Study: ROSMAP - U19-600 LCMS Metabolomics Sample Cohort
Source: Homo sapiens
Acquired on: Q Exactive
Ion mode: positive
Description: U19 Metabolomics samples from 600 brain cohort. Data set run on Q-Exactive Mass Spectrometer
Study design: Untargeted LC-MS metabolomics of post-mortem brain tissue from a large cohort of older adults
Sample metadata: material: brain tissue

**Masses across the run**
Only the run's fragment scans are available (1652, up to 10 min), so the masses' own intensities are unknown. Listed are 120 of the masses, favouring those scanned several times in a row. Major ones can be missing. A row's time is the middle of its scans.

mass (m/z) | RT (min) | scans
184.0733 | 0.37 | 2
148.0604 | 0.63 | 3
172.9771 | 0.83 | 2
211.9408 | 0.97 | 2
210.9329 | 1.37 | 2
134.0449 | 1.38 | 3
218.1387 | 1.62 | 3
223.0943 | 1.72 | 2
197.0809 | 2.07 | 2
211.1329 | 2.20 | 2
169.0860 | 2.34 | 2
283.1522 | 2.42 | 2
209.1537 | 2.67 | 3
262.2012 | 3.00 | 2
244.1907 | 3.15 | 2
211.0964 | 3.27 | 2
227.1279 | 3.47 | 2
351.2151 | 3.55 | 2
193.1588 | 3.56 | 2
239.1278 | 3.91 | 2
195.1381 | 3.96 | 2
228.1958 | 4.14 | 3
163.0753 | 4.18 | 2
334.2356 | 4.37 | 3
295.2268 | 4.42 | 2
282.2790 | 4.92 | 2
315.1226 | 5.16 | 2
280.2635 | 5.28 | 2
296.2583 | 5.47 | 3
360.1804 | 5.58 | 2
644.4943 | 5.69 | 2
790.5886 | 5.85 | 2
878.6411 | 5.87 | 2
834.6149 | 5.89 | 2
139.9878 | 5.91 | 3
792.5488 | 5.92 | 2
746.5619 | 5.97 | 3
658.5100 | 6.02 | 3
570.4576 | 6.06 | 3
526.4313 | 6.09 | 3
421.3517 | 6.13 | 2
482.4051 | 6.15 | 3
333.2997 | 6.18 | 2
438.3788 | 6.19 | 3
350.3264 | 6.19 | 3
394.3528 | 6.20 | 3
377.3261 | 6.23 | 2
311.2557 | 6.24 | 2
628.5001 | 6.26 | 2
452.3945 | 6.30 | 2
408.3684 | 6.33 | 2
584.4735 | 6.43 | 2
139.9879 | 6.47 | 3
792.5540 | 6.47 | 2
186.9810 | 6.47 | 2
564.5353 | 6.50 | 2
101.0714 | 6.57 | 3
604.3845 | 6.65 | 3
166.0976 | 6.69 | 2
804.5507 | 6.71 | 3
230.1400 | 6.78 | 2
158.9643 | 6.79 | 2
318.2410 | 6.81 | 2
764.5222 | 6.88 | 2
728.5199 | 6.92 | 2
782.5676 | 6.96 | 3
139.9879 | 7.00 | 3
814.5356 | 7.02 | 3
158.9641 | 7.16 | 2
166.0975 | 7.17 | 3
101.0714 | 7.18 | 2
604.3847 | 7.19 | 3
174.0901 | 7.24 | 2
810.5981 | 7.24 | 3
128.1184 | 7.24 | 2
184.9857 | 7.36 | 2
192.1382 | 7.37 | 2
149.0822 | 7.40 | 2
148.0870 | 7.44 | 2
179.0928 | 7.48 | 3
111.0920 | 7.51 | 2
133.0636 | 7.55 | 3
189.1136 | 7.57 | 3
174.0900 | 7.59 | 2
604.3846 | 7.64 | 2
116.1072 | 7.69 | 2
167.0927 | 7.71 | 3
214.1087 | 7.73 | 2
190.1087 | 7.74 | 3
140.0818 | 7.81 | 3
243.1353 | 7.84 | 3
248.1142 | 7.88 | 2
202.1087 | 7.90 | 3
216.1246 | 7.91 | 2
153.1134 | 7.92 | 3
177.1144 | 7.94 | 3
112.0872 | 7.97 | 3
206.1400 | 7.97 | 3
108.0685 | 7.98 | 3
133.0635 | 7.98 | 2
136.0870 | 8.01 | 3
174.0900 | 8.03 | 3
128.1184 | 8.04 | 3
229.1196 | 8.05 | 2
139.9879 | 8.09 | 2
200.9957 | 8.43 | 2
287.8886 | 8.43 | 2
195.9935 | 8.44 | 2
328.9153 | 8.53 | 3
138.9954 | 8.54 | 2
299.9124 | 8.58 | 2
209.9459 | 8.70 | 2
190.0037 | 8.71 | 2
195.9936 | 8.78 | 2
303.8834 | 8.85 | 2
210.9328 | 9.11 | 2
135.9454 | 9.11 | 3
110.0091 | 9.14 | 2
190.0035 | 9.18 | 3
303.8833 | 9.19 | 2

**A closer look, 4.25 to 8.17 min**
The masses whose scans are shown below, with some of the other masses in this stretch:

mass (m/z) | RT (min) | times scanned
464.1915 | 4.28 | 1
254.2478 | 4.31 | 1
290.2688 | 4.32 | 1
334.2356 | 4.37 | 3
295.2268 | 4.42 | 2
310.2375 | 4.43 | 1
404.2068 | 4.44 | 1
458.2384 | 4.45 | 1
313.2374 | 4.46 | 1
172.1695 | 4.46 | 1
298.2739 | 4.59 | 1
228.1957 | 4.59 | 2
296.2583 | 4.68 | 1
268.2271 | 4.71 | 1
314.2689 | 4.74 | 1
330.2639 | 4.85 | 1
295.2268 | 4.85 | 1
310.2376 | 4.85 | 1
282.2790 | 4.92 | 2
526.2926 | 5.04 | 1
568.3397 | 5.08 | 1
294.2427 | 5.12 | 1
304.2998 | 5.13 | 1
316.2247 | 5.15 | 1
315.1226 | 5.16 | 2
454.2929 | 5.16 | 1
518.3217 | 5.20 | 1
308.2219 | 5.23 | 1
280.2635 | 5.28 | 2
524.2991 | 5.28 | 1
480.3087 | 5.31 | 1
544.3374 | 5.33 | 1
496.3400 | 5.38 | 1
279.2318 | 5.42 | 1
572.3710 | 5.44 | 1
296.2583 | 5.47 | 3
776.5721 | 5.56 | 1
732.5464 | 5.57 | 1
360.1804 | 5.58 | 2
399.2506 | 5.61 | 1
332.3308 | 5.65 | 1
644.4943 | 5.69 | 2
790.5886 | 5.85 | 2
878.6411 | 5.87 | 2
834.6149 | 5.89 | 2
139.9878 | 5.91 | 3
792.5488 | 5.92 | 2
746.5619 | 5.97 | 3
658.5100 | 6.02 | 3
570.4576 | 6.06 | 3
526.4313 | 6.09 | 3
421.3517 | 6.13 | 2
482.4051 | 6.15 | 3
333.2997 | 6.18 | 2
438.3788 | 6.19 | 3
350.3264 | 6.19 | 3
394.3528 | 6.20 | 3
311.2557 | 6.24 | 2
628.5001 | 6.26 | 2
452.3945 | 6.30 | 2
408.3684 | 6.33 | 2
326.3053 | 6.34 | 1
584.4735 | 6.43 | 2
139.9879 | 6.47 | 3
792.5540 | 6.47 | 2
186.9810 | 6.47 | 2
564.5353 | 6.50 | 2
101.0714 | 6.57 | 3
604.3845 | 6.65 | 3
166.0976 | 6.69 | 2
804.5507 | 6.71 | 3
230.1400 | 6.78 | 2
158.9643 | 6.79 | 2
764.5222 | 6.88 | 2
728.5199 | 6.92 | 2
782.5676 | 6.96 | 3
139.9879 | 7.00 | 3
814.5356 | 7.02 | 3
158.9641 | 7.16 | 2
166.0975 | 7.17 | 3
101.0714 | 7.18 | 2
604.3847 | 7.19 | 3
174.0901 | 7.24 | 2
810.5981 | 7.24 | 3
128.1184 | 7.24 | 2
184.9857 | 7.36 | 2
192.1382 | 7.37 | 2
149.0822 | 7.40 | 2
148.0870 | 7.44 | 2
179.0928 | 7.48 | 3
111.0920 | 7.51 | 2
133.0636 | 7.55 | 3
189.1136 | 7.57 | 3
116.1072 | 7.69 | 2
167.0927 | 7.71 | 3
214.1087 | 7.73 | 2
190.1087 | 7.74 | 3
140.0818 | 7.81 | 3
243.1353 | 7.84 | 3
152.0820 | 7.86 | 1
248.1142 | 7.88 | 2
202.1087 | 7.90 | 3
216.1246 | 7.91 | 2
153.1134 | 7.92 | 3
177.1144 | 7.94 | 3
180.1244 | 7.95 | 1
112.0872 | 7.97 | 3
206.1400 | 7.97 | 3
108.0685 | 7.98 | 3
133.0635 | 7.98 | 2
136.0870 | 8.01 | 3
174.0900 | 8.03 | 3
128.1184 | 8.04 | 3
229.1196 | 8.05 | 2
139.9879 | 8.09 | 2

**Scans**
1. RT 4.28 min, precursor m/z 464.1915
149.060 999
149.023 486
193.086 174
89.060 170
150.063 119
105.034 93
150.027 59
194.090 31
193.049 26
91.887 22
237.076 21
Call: C23H30NO9+; most likely C23H26O9 as [M+NH4]+. No structure assigned.
Structure candidates for C23H26O9 [M+NH4]+, most likely first:
  O=C(OCCOCCOC(=O)c1ccccc1C(=O)OCCOCCO)c1ccccc1 (in silico), p=23%
  not listed, p=77%
Peaks:
  89.060: C4H9O2+
  105.034: C7H5O+
  149.023: C8H5O3+
  149.060: C9H9O2+
  193.086: C11H13O3+

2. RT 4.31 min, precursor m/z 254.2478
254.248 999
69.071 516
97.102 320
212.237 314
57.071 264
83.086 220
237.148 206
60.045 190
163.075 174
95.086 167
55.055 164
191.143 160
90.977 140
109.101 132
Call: Ion formula C16H32NO+; adduct and structure open.
Structure candidates, most likely first:
  N-[(Z)-tetradec-9-enyl]acetamide, CCCCC=CCCCCCCCCNC(C)=O as [M+H]+, p=12%
  N-(3-hydroxytetradecan-2-yl)acetamide, CCCCCCCCCCCC(O)C(C)NC(C)=O as [M+H-H2O]+, p=7%
  not listed, p=81%
Peaks:
  55.055: C4H7+ (loss of C12H25NO)
  57.071: C4H9+ (loss of C12H23NO)
  60.045: C2H6NO+ (loss of C14H26)
  69.071: C5H9+ (loss of C11H23NO)
  83.086: C6H11+ (loss of C10H21NO)
  95.086: C7H11+ (loss of C9H21NO)
  97.102: C7H13+ (loss of C9H19NO)
  109.101: C8H13+ (loss of C8H19NO)
  254.248: precursor

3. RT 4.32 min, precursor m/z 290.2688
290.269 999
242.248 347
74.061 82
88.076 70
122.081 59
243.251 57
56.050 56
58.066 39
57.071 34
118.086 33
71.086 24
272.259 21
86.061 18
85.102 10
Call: C16H36NO3+; most likely C16H35NO3 as [M+H]+. No structure assigned.
Structure candidates for C16H35NO3 [M+H]+, most likely first:
  N,N-bis(2-hydroxyethyl)dodecan-1-amine oxide, CCCCCCCCCCCC[N+]([O-])(CCO)CCO, p=49%
  not listed, p=51%
Peaks:
  56.050: C3H6N+
  57.071: C4H9+
  58.066: C3H8N+
  71.086: C5H11+
  74.061: C3H8NO+
  86.061: C4H8NO+
  88.076: C4H10NO+
  118.086: C5H12NO2+ (loss of C11H24O)
  122.081: C4H12NO3+ (loss of C12H24)
  242.248: C15H32NO+ (loss of CH4O2)
  272.259: C16H34NO2+ (loss of H2O)
  290.269: precursor

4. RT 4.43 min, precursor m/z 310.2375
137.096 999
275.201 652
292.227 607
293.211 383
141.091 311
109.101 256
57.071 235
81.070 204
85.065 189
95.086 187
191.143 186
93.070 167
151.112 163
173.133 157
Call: Ion formula C18H32NO3+; adduct and structure open.
Peaks:
  57.071: C4H9+
  81.070: C6H9+
  85.065: C5H9O+
  93.070: C7H9+
  95.086: C7H11+
  109.101: C8H13+
  137.096: C9H13O+ (loss of C9H19NO2)
  141.091: C8H13O2+ (loss of C10H19NO)
  151.112: C10H15O+ (loss of C8H17NO2)
  191.143: C13H19O+ (loss of C5H13NO2)
  275.201: C18H27O2+ (loss of H2O + NH3)
  293.211: C18H29O3+ (loss of NH3)

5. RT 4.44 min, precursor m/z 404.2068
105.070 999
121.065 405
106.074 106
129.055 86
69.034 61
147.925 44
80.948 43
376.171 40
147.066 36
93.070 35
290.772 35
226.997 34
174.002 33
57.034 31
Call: C22H30NO6+; most likely C22H26O6 as [M+NH4]+. No structure assigned.
Structure candidates for C22H26O6 [M+NH4]+, most likely first:
  Cc1ccc(C2OC3COC(c4ccc(C)cc4)OC3C(C(O)CO)O2)cc1, p=47%
  Cc1ccc(C2OCC(C(O)C(O)C3COC(c4ccc(C)cc4)O3)O2)cc1, p=9%
  Cc1ccccc1C1OC2COC(c3ccccc3C)OC2C(C(O)CO)O1, p=4%
  Cc1ccc(C2OCC(C3OC(c4ccc(C)cc4)OC3C(O)CO)O2)cc1, p=3%
  not listed, p=37%
Peaks:
  69.034: C4H5O+
  105.070: C8H9+
  121.065: C8H9O+
  129.055: C6H9O3+

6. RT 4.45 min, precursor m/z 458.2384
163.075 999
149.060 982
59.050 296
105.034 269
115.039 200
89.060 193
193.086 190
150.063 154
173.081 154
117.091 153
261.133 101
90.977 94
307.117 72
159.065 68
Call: C22H36NO9+; most likely C22H32O9 as [M+NH4]+. No structure assigned. Class: Benzene and substituted derivatives.
Peaks:
  59.050: C3H7O+
  89.060: C4H9O2+
  105.034: C7H5O+
  115.039: C5H7O3+
  117.091: C6H13O2+
  149.060: C9H9O2+
  159.065: C7H11O4+
  163.075: C10H11O2+
  173.081: C8H13O4+
  193.086: C11H13O3+
  261.133: C12H21O6+ (loss of C10H15NO3)

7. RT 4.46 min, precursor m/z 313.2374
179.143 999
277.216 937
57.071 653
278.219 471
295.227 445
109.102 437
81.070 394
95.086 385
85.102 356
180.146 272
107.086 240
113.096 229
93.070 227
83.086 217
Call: Ion formula C18H33O4+; adduct and structure open.
Peaks:
  57.071: C4H9+
  81.070: C6H9+
  83.086: C6H11+
  85.102: C6H13+
  93.070: C7H9+
  95.086: C7H11+
  107.086: C8H11+
  109.102: C8H13+
  113.096: C7H13O+
  179.143: C12H19O+ (loss of C6H14O3)
  277.216: C18H29O2+ (loss of 2 H2O)
  295.227: C18H31O3+ (loss of H2O)

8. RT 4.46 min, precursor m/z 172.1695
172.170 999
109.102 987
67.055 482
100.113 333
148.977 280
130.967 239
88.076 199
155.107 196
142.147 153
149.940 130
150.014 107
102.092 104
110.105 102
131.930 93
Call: C10H22NO+; most likely C10H21NO as [M+H]+. No structure assigned.
Peaks:
  67.055: C5H7+
  88.076: C4H10NO+ (loss of C6H12)
  100.113: C6H14N+ (loss of C4H8O)
  102.092: C5H12NO+ (loss of C5H10)
  109.102: C8H13+
  172.170: precursor

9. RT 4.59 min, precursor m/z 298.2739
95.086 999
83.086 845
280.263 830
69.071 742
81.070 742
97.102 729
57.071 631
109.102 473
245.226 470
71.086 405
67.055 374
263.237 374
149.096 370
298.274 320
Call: Ion formula C18H36NO2+; adduct and structure open.
Peaks:
  57.071: C4H9+
  67.055: C5H7+
  69.071: C5H9+
  71.086: C5H11+
  81.070: C6H9+
  83.086: C6H11+
  95.086: C7H11+
  97.102: C7H13+
  109.102: C8H13+ (loss of C10H23NO2)
  149.096: C10H13O+
  245.226: C18H29+ (loss of 2 H2O + NH3)
  263.237: C18H31O+ (loss of H2O + NH3)
  280.263: C18H34NO+ (loss of H2O)
  298.274: precursor

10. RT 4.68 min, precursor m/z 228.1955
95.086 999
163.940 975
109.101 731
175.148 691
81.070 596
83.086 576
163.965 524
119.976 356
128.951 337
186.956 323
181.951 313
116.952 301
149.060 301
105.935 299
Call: Ion formula C13H26NO2+; adduct and structure open.
Peaks:
  81.070: C6H9+ (loss of C7H17NO2)
  83.086: C6H11+ (loss of C7H15NO2)
  95.086: C7H11+ (loss of C6H15NO2)
  109.101: C8H13+ (loss of C5H13NO2)
  175.148: C13H19+ (loss of 2 H2O + NH3)

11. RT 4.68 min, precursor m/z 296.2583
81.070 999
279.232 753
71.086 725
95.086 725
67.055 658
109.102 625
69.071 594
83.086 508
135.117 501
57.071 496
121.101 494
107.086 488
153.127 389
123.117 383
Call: Ion formula C18H34NO2+; adduct and structure open.
Peaks:
  57.071: C4H9+
  67.055: C5H7+
  69.071: C5H9+
  71.086: C5H11+
  81.070: C6H9+
  83.086: C6H11+
  95.086: C7H11+
  107.086: C8H11+ (loss of C10H23NO2)
  109.102: C8H13+ (loss of C10H21NO2)
  121.101: C9H13+ (loss of C9H21NO2)
  123.117: C9H15+ (loss of C9H19NO2)
  135.117: C10H15+ (loss of C8H19NO2)
  153.127: C10H17O+ (loss of C8H17NO)
  279.232: C18H31O2+ (loss of NH3)

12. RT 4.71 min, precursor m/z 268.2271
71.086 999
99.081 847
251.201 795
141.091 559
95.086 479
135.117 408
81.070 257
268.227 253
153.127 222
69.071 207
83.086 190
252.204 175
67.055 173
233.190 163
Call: Ion formula C16H30NO2+; adduct and structure open.
Peaks:
  67.055: C5H7+
  69.071: C5H9+ (loss of C11H21NO2)
  71.086: C5H11+ (loss of C11H19NO2)
  81.070: C6H9+ (loss of C10H21NO2)
  83.086: C6H11+ (loss of C10H19NO2)
  95.086: C7H11+ (loss of C9H19NO2)
  99.081: C6H11O+ (loss of C10H19NO)
  135.117: C10H15+ (loss of C6H15NO2)
  141.091: C8H13O2+ (loss of C8H17N)
  153.127: C10H17O+ (loss of C6H13NO)
  233.190: C16H25O+ (loss of H2O + NH3)
  251.201: C16H27O2+ (loss of NH3)
  268.227: precursor

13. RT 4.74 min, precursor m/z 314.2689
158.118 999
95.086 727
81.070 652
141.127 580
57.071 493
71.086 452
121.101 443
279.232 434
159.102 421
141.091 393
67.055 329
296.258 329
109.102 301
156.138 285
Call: Ion formula C18H36NO3+; adduct and structure open.
Peaks:
  57.071: C4H9+
  67.055: C5H7+
  71.086: C5H11+
  81.070: C6H9+
  95.086: C7H11+
  109.102: C8H13+
  121.101: C9H13+
  141.091: C8H13O2+ (loss of C10H23NO)
  141.127: C9H17O+ (loss of C9H19NO2)
  156.138: C9H18NO+ (loss of C9H18O2)
  158.118: C8H16NO2+ (loss of C10H20O)
  159.102: C8H15O3+ (loss of C10H21N)
  279.232: C18H31O2+ (loss of H2O + NH3)
  296.258: C18H34NO2+ (loss of H2O)

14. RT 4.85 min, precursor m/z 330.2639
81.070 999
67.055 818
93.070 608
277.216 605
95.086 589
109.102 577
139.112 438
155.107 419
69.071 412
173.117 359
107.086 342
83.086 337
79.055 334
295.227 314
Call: C18H36NO4+; most likely C18H32O4 as [M+NH4]+. No structure assigned.
Peaks:
  67.055: C5H7+
  69.071: C5H9+
  79.055: C6H7+
  81.070: C6H9+
  83.086: C6H11+
  93.070: C7H9+
  95.086: C7H11+
  107.086: C8H11+
  109.102: C8H13+
  139.112: C9H15O+ (loss of C9H21NO3)
  155.107: C9H15O2+ (loss of C9H21NO2)
  173.117: C9H17O3+ (loss of C9H19NO)
  277.216: C18H29O2+ (loss of 2 H2O + NH3)
  295.227: C18H31O3+ (loss of H2O + NH3)

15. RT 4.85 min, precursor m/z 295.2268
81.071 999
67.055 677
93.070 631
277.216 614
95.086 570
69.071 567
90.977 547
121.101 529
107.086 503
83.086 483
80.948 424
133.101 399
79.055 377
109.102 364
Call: Comes out with scan 14, and together they fit one molecule, C18H32O4, as [M+NH4]+ there and [M+H-H2O]+ here. The ion is then C18H31O3+.
Peaks:
  67.055: C5H7+
  69.071: C5H9+
  79.055: C6H7+
  81.071: C6H9+
  83.086: C6H11+
  93.070: C7H9+
  95.086: C7H11+
  107.086: C8H11+ (loss of C10H20O3)
  109.102: C8H13+ (loss of C10H18O3)
  121.101: C9H13+ (loss of C9H18O3)
  133.101: C10H13+ (loss of C8H18O3)
  277.216: C18H29O2+ (loss of H2O)

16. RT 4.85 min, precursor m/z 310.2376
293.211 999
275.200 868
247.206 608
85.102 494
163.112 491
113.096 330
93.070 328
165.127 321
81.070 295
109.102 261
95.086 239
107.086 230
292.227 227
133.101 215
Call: Ion formula C18H32NO3+; adduct and structure open.
Peaks:
  81.070: C6H9+
  85.102: C6H13+
  93.070: C7H9+
  95.086: C7H11+
  107.086: C8H11+
  109.102: C8H13+
  113.096: C7H13O+ (loss of C11H19NO2)
  133.101: C10H13+ (loss of C8H19NO3)
  163.112: C11H15O+ (loss of C7H17NO2)
  165.127: C11H17O+ (loss of C7H15NO2)
  247.206: C17H27O+ (loss of CH5NO2)
  275.200: C18H27O2+ (loss of H2O + NH3)
  293.211: C18H29O3+ (loss of NH3)

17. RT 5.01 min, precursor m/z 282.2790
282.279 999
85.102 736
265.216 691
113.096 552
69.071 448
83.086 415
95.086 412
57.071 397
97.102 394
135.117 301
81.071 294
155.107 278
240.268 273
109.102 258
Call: Ion formula C18H36NO+; adduct and structure open.
Peaks:
  57.071: C4H9+
  69.071: C5H9+
  81.071: C6H9+
  83.086: C6H11+ (loss of C12H25NO)
  85.102: C6H13+ (loss of C12H23NO)
  95.086: C7H11+ (loss of C11H25NO)
  97.102: C7H13+ (loss of C11H23NO)
  109.102: C8H13+ (loss of C10H23NO)
  113.096: C7H13O+ (loss of C11H23N)
  135.117: C10H15+
  240.268: C16H34N+ (loss of C2H2O)
  282.279: precursor

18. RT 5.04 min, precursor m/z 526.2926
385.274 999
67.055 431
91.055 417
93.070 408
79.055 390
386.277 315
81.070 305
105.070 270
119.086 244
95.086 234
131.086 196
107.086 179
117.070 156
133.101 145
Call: Fragments are those of a lysophosphatidylethanolamine. Mass fits LPE 22:6, C27H44NO7P, as [M+H]+.
Peaks:
  67.055: C5H7+
  79.055: C6H7+
  81.070: C6H9+
  91.055: C7H7+
  93.070: C7H9+
  95.086: C7H11+
  105.070: C8H9+
  107.086: C8H11+
  117.070: C9H9+
  119.086: C9H11+
  131.086: C10H11+
  133.101: C10H13+

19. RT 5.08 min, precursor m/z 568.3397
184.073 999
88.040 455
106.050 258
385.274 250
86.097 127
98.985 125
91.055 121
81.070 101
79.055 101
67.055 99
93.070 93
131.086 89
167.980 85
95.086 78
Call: [M+H]+ of LPC 22:6, C30H50NO7P (rule-based lipid annotation). Double-bond position and branching are not determined.
Peaks:
  67.055: C5H7+
  79.055: C6H7+
  81.070: C6H9+
  86.097: C5H12N+
  88.040: C3H6NO2+
  91.055: C7H7+
  93.070: C7H9+
  95.086: C7H11+
  98.985: H4O4P+
  106.050: C3H8NO3+
  131.086: C10H11+
  184.073: C5H15NO4P+

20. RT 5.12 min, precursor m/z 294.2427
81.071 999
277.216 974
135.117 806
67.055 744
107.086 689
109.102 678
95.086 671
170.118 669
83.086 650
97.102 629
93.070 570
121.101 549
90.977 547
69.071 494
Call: Ion formula C18H32NO2+; adduct and structure open.
Peaks:
  67.055: C5H7+
  69.071: C5H9+
  81.071: C6H9+
  83.086: C6H11+
  93.070: C7H9+
  95.086: C7H11+ (loss of C11H21NO2)
  97.102: C7H13+ (loss of C11H19NO2)
  107.086: C8H11+ (loss of C10H21NO2)
  109.102: C8H13+ (loss of C10H19NO2)
  121.101: C9H13+ (loss of C9H19NO2)
  135.117: C10H15+ (loss of C8H17NO2)
  170.118: C9H16NO2+ (loss of C9H16)
  277.216: C18H29O2+ (loss of NH3)

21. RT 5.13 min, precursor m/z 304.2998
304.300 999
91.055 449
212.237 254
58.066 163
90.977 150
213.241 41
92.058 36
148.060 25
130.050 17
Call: Benzododecinium, CCCCCCCCCCCC[N+](C)(C)Cc1ccccc1 or a close isomer (C21H38N, [M]+).
Peaks:
  58.066: C3H8N+
  91.055: C7H7+
  212.237: C14H30N+ (loss of C7H8)
  304.300: precursor

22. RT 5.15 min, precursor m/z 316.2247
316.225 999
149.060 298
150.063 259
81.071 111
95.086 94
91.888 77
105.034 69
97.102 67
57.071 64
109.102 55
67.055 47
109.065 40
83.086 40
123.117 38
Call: Ion formula C18H31NNaO2+; adduct and structure open. This ion alone may not settle the call.
Peaks:
  57.071: C4H9+
  67.055: C5H7+
  81.071: C6H9+
  83.086: C6H11+
  95.086: C7H11+
  97.102: C7H13+
  105.034: C7H5O+
  109.065: C7H9O+
  109.102: C8H13+
  123.117: C9H15+ (loss of C9H16NNaO2)
  149.060: C9H9O2+
  316.225: precursor

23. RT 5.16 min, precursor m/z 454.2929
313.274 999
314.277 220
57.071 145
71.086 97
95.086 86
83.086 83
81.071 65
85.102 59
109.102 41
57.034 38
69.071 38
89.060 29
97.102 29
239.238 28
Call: Fragments are those of a lysophosphatidylethanolamine. Mass fits LPE 16:0, C21H44NO7P, as [M+H]+.
Peaks:
  57.071: C4H9+
  71.086: C5H11+
  81.071: C6H9+
  83.086: C6H11+
  85.102: C6H13+
  95.086: C7H11+
  109.102: C8H13+

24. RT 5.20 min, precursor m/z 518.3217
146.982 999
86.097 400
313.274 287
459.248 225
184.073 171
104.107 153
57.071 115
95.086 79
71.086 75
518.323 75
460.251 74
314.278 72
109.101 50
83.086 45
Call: C24H50NO7P, [M+Na]+: LPC 16:0 or an isomer (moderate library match).
Peaks:
  57.071: C4H9+
  71.086: C5H11+
  83.086: C6H11+
  86.097: C5H12N+
  95.086: C7H11+
  104.107: C5H14NO+
  109.101: C8H13+
  146.982: C2H5NaO4P+
  313.274: C19H37O3+
  518.323: precursor

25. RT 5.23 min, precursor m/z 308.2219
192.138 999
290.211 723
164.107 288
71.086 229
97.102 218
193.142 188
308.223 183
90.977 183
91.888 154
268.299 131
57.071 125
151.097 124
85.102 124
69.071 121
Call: C18H30NO3+; most likely C18H29NO3 as [M+H]+. No structure assigned.
Peaks:
  57.071: C4H9+
  69.071: C5H9+
  71.086: C5H11+
  85.102: C6H13+
  97.102: C7H13+
  164.107: C10H14NO+ (loss of C8H16O2)
  192.138: C12H18NO+ (loss of C6H12O2)
  290.211: C18H28NO2+ (loss of H2O)
  308.223: precursor

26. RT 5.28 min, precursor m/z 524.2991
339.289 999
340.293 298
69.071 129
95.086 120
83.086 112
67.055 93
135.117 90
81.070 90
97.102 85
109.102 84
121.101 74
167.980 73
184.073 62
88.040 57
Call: Ion formula C24H47NO9P+; adduct and structure open. Class: Glycerophospholipids.
Peaks:
  67.055: C5H7+
  69.071: C5H9+
  81.070: C6H9+
  83.086: C6H11+
  88.040: C3H6NO2+
  95.086: C7H11+
  97.102: C7H13+
  109.102: C8H13+
  121.101: C9H13+
  135.117: C10H15+
  184.073: C5H15NO4P+
  339.289: C21H39O3+ (loss of C3H8NO6P)

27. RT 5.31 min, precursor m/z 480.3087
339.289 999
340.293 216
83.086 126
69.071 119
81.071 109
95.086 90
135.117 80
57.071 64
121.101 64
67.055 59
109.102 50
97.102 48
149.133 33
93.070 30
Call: LPE 18:1, C23H46NO7P, [M+H]+; lysophosphatidylethanolamine by its class-specific fragments. Double-bond position and branching are not determined.
Peaks:
  57.071: C4H9+
  67.055: C5H7+
  69.071: C5H9+
  81.071: C6H9+
  83.086: C6H11+
  95.086: C7H11+
  97.102: C7H13+
  109.102: C8H13+
  121.101: C9H13+
  135.117: C10H15+

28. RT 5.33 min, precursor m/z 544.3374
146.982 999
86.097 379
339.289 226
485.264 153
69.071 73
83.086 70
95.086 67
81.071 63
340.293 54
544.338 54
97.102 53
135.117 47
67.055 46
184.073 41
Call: Lipid LPC 18:1 (C26H52NO7P, [M+Na]+); chains and positions are not fixed.
Peaks:
  67.055: C5H7+
  69.071: C5H9+
  81.071: C6H9+
  83.086: C6H11+
  86.097: C5H12N+
  95.086: C7H11+
  97.102: C7H13+
  135.117: C10H15+
  146.982: C2H5NaO4P+
  339.289: C21H39O3+
  485.264: C23H43NaO7P+ (loss of C3H9N)
  544.338: precursor

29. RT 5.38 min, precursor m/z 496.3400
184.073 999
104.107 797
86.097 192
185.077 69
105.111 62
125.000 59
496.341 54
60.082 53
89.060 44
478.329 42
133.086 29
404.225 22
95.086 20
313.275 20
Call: [M+H]+ of LPC 16:0, C24H50NO7P (rule-based lipid annotation).
Peaks:
  60.082: C3H10N+
  86.097: C5H12N+
  104.107: C5H14NO+
  125.000: C2H6O4P+
  184.073: C5H15NO4P+
  478.329: C24H49NO6P+ (loss of H2O)
  496.341: precursor

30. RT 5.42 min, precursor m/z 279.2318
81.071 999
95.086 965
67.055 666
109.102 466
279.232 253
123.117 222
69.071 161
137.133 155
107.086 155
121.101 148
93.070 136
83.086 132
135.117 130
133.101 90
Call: Ion formula C18H31O2+; adduct and structure open.
Peaks:
  67.055: C5H7+
  69.071: C5H9+
  81.071: C6H9+ (loss of C12H22O2)
  83.086: C6H11+ (loss of C12H20O2)
  93.070: C7H9+ (loss of C11H22O2)
  95.086: C7H11+ (loss of C11H20O2)
  107.086: C8H11+ (loss of C10H20O2)
  109.102: C8H13+ (loss of C10H18O2)
  121.101: C9H13+ (loss of C9H18O2)
  123.117: C9H15+ (loss of C9H16O2)
  133.101: C10H13+ (loss of C8H18O2)
  135.117: C10H15+ (loss of C8H16O2)
  137.133: C10H17+ (loss of C8H14O2)
  279.232: precursor

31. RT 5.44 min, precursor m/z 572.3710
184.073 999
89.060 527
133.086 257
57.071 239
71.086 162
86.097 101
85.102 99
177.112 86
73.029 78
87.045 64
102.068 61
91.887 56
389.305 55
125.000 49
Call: lysophosphatidylcholine; LPC 22:4; C30H54NO7P; [M+H]+.
Peaks:
  57.071: C4H9+
  71.086: C5H11+
  73.029: C3H5O2+
  85.102: C6H13+
  86.097: C5H12N+
  87.045: C4H7O2+
  125.000: C2H6O4P+
  184.073: C5H15NO4P+

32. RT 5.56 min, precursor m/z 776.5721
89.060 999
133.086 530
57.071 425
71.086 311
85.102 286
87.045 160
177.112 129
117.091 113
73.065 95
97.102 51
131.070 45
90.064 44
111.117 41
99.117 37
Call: C38H82NO14+; most likely C38H78O14 as [M+NH4]+. No structure assigned.
Structure candidates for C38H78O14 [M+NH4]+, most likely first:
  CCCCCCCCCCCCOCCOCCOCCOCCOCCOCCOCCOCCOCCOCCOCCOCCOCCO, p=47%
  not listed, p=53%
Peaks:
  57.071: C4H9+
  71.086: C5H11+
  73.065: C4H9O+
  85.102: C6H13+
  87.045: C4H7O2+
  89.060: C4H9O2+
  97.102: C7H13+
  111.117: C8H15+
  117.091: C6H13O2+
  131.070: C6H11O3+
  133.086: C6H13O3+
  177.112: C8H17O4+

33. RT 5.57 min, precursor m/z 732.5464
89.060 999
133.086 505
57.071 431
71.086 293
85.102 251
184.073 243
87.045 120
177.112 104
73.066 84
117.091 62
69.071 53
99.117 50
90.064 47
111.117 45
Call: C36H78NO13+; most likely C36H74O13 as [M+NH4]+. No structure assigned.
Structure candidates for C36H74O13 [M+NH4]+, most likely first:
  CCCCCCCCCCCCOCCOCCOCCOCCOCCOCCOCCOCCOCCOCCOCCOCCO, p=46%
  not listed, p=54%
Peaks:
  57.071: C4H9+
  69.071: C5H9+
  71.086: C5H11+
  73.066: C4H9O+
  85.102: C6H13+
  87.045: C4H7O2+
  89.060: C4H9O2+
  99.117: C7H15+
  111.117: C8H15+
  117.091: C6H13O2+
  133.086: C6H13O3+
  177.112: C8H17O4+

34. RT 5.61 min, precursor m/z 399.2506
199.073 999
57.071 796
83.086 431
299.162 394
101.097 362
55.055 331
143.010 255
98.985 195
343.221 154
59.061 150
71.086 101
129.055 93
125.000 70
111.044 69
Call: C18H39O7P, seen as [M+H]+; assigned to Tri(butoxyethyl)phosphate, CCCCOCCOP(=O)(OCCOCCCC)OCCOCCCC.
Structure candidates for C18H39O7P [M+H]+, most likely first:
  Tri(butoxyethyl)phosphate, CCCCOCCOP(=O)(OCCOCCCC)OCCOCCCC, p=95%
  not listed, p=5%
Peaks:
  55.055: C4H7+
  57.071: C4H9+
  71.086: C5H11+
  83.086: C6H11+
  98.985: H4O4P+
  101.097: C6H13O+
  111.044: C6H7O2+
  125.000: C2H6O4P+
  129.055: C6H9O3+
  143.010: C2H8O5P+
  199.073: C6H16O5P+
  299.162: C12H28O6P+ (loss of C6H12O)

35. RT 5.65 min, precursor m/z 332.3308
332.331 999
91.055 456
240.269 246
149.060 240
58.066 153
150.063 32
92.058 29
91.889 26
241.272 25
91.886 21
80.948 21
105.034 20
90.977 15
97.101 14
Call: Ion formula C23H42N+; adduct and structure open.
Peaks:
  58.066: C3H8N+
  91.055: C7H7+
  240.269: C16H34N+ (loss of C7H8)
  332.331: precursor

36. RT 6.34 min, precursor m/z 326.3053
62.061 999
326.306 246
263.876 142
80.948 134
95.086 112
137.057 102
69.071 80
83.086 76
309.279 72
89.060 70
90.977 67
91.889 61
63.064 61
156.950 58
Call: NAE 18:1, C20H39NO2, [M+H]+; N-acylethanolamine by its class-specific fragments.
Peaks:
  62.061: C2H8NO+
  69.071: C5H9+
  83.086: C6H11+
  95.086: C7H11+
  309.279: C20H37O2+ (loss of NH3)
  326.306: precursor

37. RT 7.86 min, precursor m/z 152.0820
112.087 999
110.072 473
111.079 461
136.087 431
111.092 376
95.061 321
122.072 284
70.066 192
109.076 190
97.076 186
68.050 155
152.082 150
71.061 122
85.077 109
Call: Ion formula C7H10N3O+; adduct and structure open.
Peaks:
  68.050: C4H6N+ (loss of C3H4N2O)
  70.066: C4H8N+ (loss of C3H2N2O)
  71.061: C3H7N2+ (loss of C4H3NO)
  85.077: C4H9N2+ (loss of C3HNO)
  95.061: C5H7N2+ (loss of C2H3NO)
  97.076: C5H9N2+ (loss of C2HNO)
  109.076: C6H9N2+ (loss of HNCO)
  110.072: C5H8N3+ (loss of C2H2O)
  122.072: C6H8N3+ (loss of CH2O)
  152.082: precursor

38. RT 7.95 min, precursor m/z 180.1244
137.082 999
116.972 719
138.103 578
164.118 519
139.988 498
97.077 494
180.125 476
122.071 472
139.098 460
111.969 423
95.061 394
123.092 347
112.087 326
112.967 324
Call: Ion formula C8H14N5+; adduct and structure open.
Peaks:
  95.061: C5H7N2+ (loss of C3H7N3)
  97.077: C5H9N2+ (loss of C3H5N3)
  112.087: C5H10N3+ (loss of C3H4N2)
  122.071: C6H8N3+ (loss of C2H6N2)
  123.092: C7H11N2+ (loss of CH3N3)
  137.082: C6H9N4+ (loss of C2H5N)
  138.103: C7H12N3+ (loss of CH2N2)
  139.098: C6H11N4+ (loss of C2H3N)
  180.125: precursor

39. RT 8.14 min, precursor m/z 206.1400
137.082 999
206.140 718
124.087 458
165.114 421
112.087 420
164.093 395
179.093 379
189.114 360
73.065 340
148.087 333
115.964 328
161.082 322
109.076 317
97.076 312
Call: Best ion formula, uncertain: C10H16N5+.
Peaks:
  97.076: C5H9N2+ (loss of C5H7N3)
  109.076: C6H9N2+ (loss of C4H7N3)
  112.087: C5H10N3+ (loss of C5H6N2)
  124.087: C6H10N3+ (loss of C4H6N2)
  137.082: C6H9N4+ (loss of C4H7N)
  148.087: C8H10N3+ (loss of C2H6N2)
  161.082: C8H9N4+ (loss of C2H7N)
  164.093: C7H10N5+ (loss of C3H6)
  165.114: C8H13N4+ (loss of C2H3N)
  189.114: C10H13N4+ (loss of NH3)
  206.140: precursor

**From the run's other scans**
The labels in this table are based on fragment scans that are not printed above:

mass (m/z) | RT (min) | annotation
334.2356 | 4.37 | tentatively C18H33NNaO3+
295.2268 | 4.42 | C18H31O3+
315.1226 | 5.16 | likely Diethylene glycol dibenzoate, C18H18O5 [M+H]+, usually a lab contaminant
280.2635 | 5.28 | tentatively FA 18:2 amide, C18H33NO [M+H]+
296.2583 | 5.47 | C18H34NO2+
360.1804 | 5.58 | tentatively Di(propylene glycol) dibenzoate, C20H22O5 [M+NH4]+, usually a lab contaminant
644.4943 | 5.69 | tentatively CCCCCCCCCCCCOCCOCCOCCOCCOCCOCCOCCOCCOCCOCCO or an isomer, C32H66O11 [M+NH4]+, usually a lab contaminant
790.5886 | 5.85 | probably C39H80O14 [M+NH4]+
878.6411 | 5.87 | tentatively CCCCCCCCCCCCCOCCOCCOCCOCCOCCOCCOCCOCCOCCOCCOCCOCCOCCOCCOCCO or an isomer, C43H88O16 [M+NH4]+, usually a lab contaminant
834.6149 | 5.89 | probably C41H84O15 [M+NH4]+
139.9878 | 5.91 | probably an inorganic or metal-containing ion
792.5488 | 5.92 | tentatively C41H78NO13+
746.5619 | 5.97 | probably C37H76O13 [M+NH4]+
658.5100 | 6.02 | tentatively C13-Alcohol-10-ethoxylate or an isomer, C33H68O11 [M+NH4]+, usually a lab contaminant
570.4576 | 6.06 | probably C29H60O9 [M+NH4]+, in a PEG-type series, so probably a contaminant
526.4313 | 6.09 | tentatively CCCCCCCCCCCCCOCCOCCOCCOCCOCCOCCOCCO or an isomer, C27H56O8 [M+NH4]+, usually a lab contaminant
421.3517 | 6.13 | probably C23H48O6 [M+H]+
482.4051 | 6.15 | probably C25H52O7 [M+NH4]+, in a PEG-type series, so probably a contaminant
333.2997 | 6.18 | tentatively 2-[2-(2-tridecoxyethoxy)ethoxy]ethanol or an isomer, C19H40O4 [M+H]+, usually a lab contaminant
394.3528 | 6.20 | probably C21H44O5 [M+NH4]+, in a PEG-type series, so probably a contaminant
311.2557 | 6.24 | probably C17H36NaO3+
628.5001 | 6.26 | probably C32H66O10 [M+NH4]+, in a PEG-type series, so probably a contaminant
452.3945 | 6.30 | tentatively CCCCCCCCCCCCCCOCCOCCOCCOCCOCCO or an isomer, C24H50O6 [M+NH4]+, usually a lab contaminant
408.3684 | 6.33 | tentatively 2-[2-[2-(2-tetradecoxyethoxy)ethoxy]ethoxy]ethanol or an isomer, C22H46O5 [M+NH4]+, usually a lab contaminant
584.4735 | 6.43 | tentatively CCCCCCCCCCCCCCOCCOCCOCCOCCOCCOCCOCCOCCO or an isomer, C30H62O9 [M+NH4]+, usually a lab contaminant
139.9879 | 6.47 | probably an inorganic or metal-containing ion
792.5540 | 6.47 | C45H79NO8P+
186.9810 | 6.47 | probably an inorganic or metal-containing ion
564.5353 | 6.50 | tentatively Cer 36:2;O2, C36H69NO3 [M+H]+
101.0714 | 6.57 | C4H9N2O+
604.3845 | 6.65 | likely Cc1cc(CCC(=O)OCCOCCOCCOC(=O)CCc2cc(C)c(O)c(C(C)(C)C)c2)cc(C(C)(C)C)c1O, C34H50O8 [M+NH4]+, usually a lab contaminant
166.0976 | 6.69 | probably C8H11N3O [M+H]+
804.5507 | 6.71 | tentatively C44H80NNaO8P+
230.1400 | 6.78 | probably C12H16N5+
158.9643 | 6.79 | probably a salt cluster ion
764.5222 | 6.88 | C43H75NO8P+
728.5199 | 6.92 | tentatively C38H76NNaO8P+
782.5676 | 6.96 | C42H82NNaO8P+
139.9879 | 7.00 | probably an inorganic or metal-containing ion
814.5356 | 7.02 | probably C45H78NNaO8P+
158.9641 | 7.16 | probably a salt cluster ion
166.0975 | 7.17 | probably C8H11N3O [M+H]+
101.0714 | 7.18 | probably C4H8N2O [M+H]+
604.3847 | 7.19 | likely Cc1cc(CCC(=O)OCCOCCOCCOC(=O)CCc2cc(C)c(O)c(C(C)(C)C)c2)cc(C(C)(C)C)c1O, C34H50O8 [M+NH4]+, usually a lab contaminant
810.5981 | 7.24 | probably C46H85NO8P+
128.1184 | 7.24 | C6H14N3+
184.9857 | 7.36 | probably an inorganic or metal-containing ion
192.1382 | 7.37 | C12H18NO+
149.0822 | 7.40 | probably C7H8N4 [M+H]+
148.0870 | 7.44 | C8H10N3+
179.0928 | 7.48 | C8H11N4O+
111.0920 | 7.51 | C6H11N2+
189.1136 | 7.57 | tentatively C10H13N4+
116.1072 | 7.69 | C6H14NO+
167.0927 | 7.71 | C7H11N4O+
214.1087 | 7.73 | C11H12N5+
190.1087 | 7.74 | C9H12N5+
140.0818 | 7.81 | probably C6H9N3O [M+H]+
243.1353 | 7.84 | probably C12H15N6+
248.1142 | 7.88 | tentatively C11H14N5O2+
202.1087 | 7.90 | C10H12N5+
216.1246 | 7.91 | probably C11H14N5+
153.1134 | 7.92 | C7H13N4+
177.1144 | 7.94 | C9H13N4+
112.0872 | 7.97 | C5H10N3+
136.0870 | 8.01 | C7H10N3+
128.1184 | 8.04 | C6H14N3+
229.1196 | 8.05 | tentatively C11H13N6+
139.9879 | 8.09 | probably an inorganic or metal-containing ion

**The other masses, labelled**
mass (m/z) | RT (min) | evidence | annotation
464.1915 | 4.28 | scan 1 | probably C23H26O9 [M+NH4]+
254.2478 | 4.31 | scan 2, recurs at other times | C16H32NO+ (perhaps background, or a peak's tail)
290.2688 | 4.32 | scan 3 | probably C16H35NO3 [M+H]+
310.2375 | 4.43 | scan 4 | C18H32NO3+
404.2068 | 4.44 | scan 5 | probably C22H26O6 [M+NH4]+
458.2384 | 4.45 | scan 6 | probably C22H32O9 [M+NH4]+
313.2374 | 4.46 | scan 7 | C18H33O4+
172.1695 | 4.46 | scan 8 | probably C10H21NO [M+H]+
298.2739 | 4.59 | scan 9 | C18H36NO2+
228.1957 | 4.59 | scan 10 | C13H26NO2+
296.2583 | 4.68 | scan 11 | C18H34NO2+
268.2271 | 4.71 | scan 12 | C16H30NO2+
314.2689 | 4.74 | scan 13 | C18H36NO3+
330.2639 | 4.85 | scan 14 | probably C18H32O4 [M+NH4]+
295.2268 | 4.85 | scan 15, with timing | probably [M+H-H2O]+ of the molecule that gives 330.2639 (C18H32O4)
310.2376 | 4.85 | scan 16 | C18H32NO3+
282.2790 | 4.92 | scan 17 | C18H36NO+
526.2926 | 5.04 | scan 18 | LPE 22:6, C27H44NO7P [M+H]+
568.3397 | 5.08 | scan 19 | LPC 22:6, C30H50NO7P [M+H]+
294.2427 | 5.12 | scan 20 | C18H32NO2+
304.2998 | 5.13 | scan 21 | Benzododecinium or an isomer, C21H38N [M]+, usually a lab contaminant
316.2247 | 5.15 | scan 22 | probably C18H31NNaO2+
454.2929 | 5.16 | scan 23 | LPE 16:0, C21H44NO7P [M+H]+
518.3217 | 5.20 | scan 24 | tentatively LPC 16:0 or an isomer, C24H50NO7P [M+Na]+
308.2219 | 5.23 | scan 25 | probably C18H29NO3 [M+H]+
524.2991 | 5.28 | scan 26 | C24H47NO9P+
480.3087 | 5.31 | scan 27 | LPE 18:1, C23H46NO7P [M+H]+
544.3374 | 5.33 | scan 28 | LPC 18:1, C26H52NO7P [M+Na]+
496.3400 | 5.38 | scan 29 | LPC 16:0, C24H50NO7P [M+H]+
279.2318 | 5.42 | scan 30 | C18H31O2+
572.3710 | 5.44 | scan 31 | LPC 22:4, C30H54NO7P [M+H]+
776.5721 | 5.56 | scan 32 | probably C38H78O14 [M+NH4]+, in a PEG-type series, so probably a contaminant
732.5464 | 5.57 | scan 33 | probably C36H74O13 [M+NH4]+, in a PEG-type series, so probably a contaminant
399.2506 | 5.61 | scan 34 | Tri(butoxyethyl)phosphate, C18H39O7P [M+H]+, usually a lab contaminant
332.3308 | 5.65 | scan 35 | C23H42N+
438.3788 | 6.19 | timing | probably [M+NH4]+ of the molecule that gives 421.3517 (C23H48O6)
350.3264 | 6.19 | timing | probably [M+NH4]+ of the molecule that gives 333.2997 (tentatively 2-[2-(2-tridecoxyethoxy)ethoxy]ethanol or an isomer), usually a lab contaminant
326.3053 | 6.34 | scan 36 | NAE 18:1, C20H39NO2 [M+H]+
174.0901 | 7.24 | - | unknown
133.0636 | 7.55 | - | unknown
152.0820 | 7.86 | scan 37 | C7H10N3O+
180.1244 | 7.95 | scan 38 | C8H14N5+
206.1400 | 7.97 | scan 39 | tentatively C10H16N5+
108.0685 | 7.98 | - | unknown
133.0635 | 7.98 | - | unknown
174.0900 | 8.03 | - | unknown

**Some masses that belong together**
- At 4.85 min, 2 masses probably come from one molecule, C18H32O4: 330.2639 [M+NH4]+ and 295.2268 [M+H-H2O]+.
- At 6.13 min, 2 masses probably come from one molecule, C23H48O6: 421.3517 [M+H]+ and 438.3788 [M+NH4]+.
- At 6.18 min, 2 masses probably come from one molecule, tentatively 2-[2-(2-tridecoxyethoxy)ethoxy]ethanol or an isomer (C19H40O4), usually a lab contaminant: 333.2997 [M+H]+ and 350.3264 [M+NH4]+.